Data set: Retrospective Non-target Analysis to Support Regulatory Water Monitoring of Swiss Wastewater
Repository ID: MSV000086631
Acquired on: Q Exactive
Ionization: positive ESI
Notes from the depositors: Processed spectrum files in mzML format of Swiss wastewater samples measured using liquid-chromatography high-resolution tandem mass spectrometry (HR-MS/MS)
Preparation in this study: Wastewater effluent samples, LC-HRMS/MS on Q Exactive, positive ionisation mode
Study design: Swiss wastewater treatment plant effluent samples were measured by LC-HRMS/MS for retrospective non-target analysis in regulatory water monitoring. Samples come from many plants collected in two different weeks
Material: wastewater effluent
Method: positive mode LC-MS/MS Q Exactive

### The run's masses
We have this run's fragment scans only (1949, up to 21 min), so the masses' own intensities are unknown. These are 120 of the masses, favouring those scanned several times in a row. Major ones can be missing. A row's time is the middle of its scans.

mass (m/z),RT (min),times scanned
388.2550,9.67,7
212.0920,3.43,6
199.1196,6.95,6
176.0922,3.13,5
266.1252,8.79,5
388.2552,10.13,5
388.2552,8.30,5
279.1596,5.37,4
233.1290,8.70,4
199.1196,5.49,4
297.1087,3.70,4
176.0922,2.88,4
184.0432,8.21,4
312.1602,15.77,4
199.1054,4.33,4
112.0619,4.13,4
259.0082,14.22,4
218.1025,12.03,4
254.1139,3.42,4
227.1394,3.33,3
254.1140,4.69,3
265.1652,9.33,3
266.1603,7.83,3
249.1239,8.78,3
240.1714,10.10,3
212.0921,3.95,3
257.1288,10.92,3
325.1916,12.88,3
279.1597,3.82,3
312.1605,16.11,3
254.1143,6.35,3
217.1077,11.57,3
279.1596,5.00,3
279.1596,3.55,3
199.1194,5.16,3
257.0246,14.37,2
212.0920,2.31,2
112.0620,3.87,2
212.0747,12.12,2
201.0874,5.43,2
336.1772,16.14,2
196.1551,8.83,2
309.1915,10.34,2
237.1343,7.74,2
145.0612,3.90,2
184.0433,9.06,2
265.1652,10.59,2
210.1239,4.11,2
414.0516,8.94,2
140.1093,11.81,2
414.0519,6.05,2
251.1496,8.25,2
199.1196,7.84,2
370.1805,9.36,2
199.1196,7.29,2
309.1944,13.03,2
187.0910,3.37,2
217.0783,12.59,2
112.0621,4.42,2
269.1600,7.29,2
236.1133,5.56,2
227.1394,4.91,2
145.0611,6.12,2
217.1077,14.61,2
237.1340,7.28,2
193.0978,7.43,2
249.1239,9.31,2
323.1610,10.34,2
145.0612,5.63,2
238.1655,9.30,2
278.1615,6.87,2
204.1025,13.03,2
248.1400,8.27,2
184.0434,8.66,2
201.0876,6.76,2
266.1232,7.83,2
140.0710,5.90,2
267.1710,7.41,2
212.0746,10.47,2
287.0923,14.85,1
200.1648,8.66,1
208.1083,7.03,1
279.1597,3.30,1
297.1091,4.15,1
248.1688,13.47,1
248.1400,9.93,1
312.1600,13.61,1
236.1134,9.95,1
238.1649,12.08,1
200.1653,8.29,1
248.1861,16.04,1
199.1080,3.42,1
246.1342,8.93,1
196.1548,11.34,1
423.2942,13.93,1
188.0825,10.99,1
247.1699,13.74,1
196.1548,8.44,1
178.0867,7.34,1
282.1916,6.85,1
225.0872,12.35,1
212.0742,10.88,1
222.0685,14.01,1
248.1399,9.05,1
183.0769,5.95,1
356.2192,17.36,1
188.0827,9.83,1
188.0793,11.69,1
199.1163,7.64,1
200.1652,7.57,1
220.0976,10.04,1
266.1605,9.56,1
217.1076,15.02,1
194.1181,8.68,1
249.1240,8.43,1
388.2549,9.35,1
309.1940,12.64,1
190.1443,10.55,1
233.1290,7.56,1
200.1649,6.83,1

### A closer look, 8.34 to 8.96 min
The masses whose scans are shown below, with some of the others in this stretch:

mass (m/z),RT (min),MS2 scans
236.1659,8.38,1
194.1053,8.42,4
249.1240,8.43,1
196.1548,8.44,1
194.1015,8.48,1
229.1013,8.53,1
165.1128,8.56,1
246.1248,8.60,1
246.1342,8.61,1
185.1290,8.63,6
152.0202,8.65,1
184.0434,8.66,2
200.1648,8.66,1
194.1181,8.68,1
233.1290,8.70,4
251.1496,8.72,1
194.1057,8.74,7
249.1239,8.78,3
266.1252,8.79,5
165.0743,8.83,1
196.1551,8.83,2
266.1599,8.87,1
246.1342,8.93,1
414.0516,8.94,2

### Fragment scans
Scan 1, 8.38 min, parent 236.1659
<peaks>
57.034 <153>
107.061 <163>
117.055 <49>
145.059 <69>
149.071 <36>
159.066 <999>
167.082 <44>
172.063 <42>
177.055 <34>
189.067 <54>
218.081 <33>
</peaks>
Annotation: By mass alone: 57.034 C3H5O+.

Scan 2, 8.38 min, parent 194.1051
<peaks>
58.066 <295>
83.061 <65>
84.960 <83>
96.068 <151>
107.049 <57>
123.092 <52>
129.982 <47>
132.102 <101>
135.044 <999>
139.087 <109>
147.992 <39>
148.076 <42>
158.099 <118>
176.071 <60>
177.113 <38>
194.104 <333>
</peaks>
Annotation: By mass alone: 139.087 C7H11N2O+, 123.092 C7H11N2+, 83.061 C4H7N2+, 58.066 C3H8N+.

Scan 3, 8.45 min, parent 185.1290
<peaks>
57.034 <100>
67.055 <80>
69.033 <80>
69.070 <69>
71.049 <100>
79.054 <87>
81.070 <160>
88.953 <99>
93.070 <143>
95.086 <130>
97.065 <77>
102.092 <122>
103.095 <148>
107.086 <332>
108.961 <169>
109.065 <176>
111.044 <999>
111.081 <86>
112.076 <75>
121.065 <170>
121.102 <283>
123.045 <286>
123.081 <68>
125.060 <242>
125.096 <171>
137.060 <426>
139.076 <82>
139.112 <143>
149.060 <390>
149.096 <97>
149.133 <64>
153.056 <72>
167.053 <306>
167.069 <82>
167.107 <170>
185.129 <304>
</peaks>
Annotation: Best ion formula, uncertain: C9H17N2O2+.
Assigned peaks: m/z 57.034 C3H5O+ (C6H12N2O lost) | m/z 67.055 C5H7+ (C4H10N2O2 lost) | m/z 69.033 C4H5O+ (C5H12N2O lost) | m/z 69.070 C5H9+ (C4H8N2O2 lost) | m/z 71.049 C4H7O+ (C5H10N2O lost) | m/z 79.054 C6H7+ (C3H10N2O2 lost) | m/z 81.070 C6H9+ (C3H8N2O2 lost) | m/z 93.070 C7H9+ (C2H8N2O2 lost) | m/z 95.086 C7H11+ (C2H6N2O2 lost) | m/z 97.065 C6H9O+ (C3H8N2O lost) | m/z 102.092 C5H12NO+ (C4H5NO lost) | m/z 107.086 C8H11+ (CH6N2O2 lost) | m/z 109.065 C7H9O+ (C2H8N2O lost) | m/z 111.044 C6H7O2+ (C3H10N2 lost) | m/z 111.081 C7H11O+ (C2H6N2O lost) | m/z 112.076 C6H10NO+ (C3H7NO lost) | m/z 121.065 C8H9O+ | m/z 123.081 C8H11O+ (CH6N2O lost) | m/z 125.060 C7H9O2+ (C2H8N2 lost) | m/z 125.096 C8H13O+ (CH4N2O lost) | m/z 139.076 C8H11O2+ (CH6N2 lost) | m/z 185.129 C9H17N2O2+ (precursor)

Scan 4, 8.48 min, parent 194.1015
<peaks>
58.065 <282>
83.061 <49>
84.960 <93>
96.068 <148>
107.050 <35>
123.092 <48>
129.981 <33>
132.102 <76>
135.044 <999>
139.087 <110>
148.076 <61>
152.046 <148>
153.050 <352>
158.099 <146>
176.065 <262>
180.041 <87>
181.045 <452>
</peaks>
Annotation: By mass alone: 132.102 C6H14NO2+, 58.065 C3H8N+.

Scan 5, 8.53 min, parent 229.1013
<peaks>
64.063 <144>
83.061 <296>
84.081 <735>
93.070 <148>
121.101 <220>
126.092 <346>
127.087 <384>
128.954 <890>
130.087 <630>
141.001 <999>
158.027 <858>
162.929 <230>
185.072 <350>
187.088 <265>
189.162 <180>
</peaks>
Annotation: By mass alone: 130.087 C6H12NO2+, 127.087 C6H11N2O+, 126.092 C7H12NO+, 121.101 C9H13+, 84.081 C5H10N+, 83.061 C4H7N2+.

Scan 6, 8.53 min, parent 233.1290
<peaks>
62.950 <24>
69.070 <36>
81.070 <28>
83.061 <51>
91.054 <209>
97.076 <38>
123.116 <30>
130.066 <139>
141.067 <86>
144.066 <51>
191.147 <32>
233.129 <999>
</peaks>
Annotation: Ion C13H17N2O2+, likely [M+H]+ of C13H16N2O2; structure open.
Assigned peaks: m/z 69.070 C5H9+ (C8H8N2O2 lost) | m/z 81.070 C6H9+ (C7H8N2O2 lost) | m/z 83.061 C4H7N2+ (C9H10O2 lost) | m/z 91.054 C7H7+ (C6H10N2O2 lost) | m/z 97.076 C5H9N2+ (C8H8O2 lost) | m/z 123.116 C9H15+ (C4H2N2O2 lost) | m/z 130.066 C9H8N+ (C4H9NO2 lost) | m/z 141.067 C6H9N2O2+ (C7H8 lost) | m/z 233.129 C13H17N2O2+ (precursor)

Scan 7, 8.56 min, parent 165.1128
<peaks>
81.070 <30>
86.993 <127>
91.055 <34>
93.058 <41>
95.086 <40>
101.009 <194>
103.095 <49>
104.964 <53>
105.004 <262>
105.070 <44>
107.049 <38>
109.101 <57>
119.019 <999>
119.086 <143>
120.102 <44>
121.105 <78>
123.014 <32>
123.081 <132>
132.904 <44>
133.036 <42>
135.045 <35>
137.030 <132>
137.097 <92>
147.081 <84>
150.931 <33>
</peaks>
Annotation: Best ion formula, uncertain: C7H17O4+. The call may need more than this one scan. Much of the strong signal is not assigned to this ion.

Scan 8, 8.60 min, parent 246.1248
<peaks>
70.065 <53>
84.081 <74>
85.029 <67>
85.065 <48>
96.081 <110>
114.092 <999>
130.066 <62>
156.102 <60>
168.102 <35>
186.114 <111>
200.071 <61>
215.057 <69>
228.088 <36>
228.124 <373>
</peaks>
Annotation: By mass alone: 156.102 C8H14NO2+, 130.066 C9H8N+, 114.092 C6H12NO+, 96.081 C6H10N+, 85.029 C4H5O2+, 84.081 C5H10N+, 70.065 C4H8N+.

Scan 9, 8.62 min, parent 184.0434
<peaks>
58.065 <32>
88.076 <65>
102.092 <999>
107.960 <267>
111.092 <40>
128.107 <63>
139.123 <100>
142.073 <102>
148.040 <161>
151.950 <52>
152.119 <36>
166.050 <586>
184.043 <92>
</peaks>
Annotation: No confident match or formula.

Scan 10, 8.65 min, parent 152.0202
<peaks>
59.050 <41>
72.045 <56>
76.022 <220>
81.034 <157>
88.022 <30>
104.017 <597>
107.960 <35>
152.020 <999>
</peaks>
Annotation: Best ion formula, uncertain: C4H10NOS2+. A better scan would help confirm this.
Assigned peaks: m/z 59.050 C3H7O+ (CH3NS2 lost) | m/z 72.045 C3H6NO+ (CH4S2 lost) | m/z 76.022 C2H6NS+ (C2H4OS lost) | m/z 88.022 C3H6NS+ (CH4OS lost) | m/z 104.017 C3H6NOS+ (CH4S lost) | m/z 152.020 C4H10NOS2+ (precursor)

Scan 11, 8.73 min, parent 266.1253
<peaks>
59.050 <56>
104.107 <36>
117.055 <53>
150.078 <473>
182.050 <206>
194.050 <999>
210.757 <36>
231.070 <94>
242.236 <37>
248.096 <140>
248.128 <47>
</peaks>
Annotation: The ion is C11H16N5O3+. A better scan would help confirm this.

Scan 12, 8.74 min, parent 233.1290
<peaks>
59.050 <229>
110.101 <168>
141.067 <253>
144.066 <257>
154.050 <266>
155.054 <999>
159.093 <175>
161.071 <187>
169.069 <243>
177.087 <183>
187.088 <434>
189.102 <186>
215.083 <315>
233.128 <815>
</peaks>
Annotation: Best ion formula, uncertain: C13H17N2O2+. A better scan would help confirm this.

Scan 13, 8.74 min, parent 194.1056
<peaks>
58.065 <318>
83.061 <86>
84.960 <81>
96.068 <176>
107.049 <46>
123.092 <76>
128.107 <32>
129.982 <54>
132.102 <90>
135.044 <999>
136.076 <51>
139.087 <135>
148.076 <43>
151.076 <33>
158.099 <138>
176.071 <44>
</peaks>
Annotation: By mass alone: 139.087 C7H11N2O+, 136.076 C8H10NO+, 123.092 C7H11N2+, 83.061 C4H7N2+, 58.065 C3H8N+.

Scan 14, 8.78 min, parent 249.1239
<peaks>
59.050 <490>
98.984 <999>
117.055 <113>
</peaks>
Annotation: By mass alone: 117.055 C5H9O3+, 59.050 C3H7O+.

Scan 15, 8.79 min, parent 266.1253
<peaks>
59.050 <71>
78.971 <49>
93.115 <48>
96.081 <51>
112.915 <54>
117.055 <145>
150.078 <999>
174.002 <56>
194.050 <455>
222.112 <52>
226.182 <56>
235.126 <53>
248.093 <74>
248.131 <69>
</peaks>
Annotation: Ion C11H16N5O3+, likely [M+H]+ of C11H15N5O3; structure open. Class: Purine nucleosides.
Ranked candidates for C11H15N5O3 [M+H]+: N6-Methyl-deoxyadenosine, CNc1ncnc2c1ncn2C1CC(O)C(CO)O1: 21% | something else: 79%
Assigned peaks: m/z 59.050 C3H7O+ | m/z 96.081 C6H10N+ (C5H6N4O3 lost) | m/z 117.055 C5H9O3+ (C6H7N5 lost) | m/z 150.078 C6H8N5+ (C5H8O3 lost)

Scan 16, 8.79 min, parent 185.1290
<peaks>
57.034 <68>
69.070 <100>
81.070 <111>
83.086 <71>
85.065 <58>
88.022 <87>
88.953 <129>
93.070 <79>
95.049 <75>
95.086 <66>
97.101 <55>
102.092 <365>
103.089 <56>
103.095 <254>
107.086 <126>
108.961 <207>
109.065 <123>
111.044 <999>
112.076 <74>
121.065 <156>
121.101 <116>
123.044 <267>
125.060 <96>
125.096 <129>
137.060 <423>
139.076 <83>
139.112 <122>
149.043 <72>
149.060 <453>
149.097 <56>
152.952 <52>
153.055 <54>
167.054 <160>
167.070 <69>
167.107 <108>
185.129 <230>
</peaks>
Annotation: Best ion formula, uncertain: C9H17N2O2+.

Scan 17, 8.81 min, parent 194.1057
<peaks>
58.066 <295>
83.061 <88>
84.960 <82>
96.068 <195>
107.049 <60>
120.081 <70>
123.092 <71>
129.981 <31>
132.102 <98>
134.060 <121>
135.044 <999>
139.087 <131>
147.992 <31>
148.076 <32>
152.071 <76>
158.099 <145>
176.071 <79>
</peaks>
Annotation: By mass alone: 152.071 C8H10NO2+, 139.087 C7H11N2O+, 123.092 C7H11N2+, 120.081 C8H10N+, 83.061 C4H7N2+, 58.066 C3H8N+.

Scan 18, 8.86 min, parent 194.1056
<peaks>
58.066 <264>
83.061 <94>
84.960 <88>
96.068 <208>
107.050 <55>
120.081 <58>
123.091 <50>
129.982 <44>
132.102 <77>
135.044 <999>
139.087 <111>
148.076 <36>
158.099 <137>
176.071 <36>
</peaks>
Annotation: By mass alone: 139.087 C7H11N2O+, 120.081 C8H10N+, 83.061 C4H7N2+, 58.066 C3H8N+.

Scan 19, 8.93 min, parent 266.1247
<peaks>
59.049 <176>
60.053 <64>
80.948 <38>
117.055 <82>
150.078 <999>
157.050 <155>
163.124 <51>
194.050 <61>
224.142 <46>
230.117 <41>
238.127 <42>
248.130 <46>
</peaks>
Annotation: Ion C11H16N5O3+, likely [M+H]+ of C11H15N5O3; structure open. Class: Purine nucleosides.
Ranked candidates for C11H15N5O3 [M+H]+: N6-Methyl-deoxyadenosine, CNc1ncnc2c1ncn2C1CC(O)C(CO)O1: 25% | C=C1NC(N)=Nc2c1ncn2C1CC(O)C(CO)O1: 3% | something else: 72%
Assigned peaks: m/z 59.049 C3H7O+ | m/z 117.055 C5H9O3+ (C6H7N5 lost) | m/z 150.078 C6H8N5+ (C5H8O3 lost) | m/z 163.124 C10H15N2+ (CHN3O3 lost)

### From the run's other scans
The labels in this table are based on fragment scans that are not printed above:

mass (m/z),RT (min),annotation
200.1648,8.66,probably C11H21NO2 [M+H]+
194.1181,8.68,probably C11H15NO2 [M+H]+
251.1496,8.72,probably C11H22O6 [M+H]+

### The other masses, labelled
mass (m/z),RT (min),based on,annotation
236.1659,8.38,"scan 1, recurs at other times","unassigned (perhaps background, or a peak's tail)"
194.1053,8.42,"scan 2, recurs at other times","unassigned (perhaps background, or a peak's tail)"
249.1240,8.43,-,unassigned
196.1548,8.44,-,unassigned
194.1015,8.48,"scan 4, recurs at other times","unassigned (perhaps background, or a peak's tail)"
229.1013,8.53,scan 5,unassigned
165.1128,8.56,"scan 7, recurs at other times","tentatively C7H17O4+ (the spectrum may be mixed) (perhaps background, or a peak's tail)"
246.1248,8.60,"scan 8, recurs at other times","unassigned (perhaps background, or a peak's tail)"
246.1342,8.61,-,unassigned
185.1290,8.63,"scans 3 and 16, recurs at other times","tentatively C9H17N2O2+ (perhaps background, or a peak's tail)"
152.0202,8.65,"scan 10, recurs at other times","tentatively C4H10NOS2+ (perhaps background, or a peak's tail)"
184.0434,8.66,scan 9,unassigned
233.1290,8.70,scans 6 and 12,probably C13H16N2O2 [M+H]+
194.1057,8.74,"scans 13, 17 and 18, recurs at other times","unassigned (perhaps background, or a peak's tail)"
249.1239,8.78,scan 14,unassigned
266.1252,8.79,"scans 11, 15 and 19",probably C11H15N5O3 [M+H]+
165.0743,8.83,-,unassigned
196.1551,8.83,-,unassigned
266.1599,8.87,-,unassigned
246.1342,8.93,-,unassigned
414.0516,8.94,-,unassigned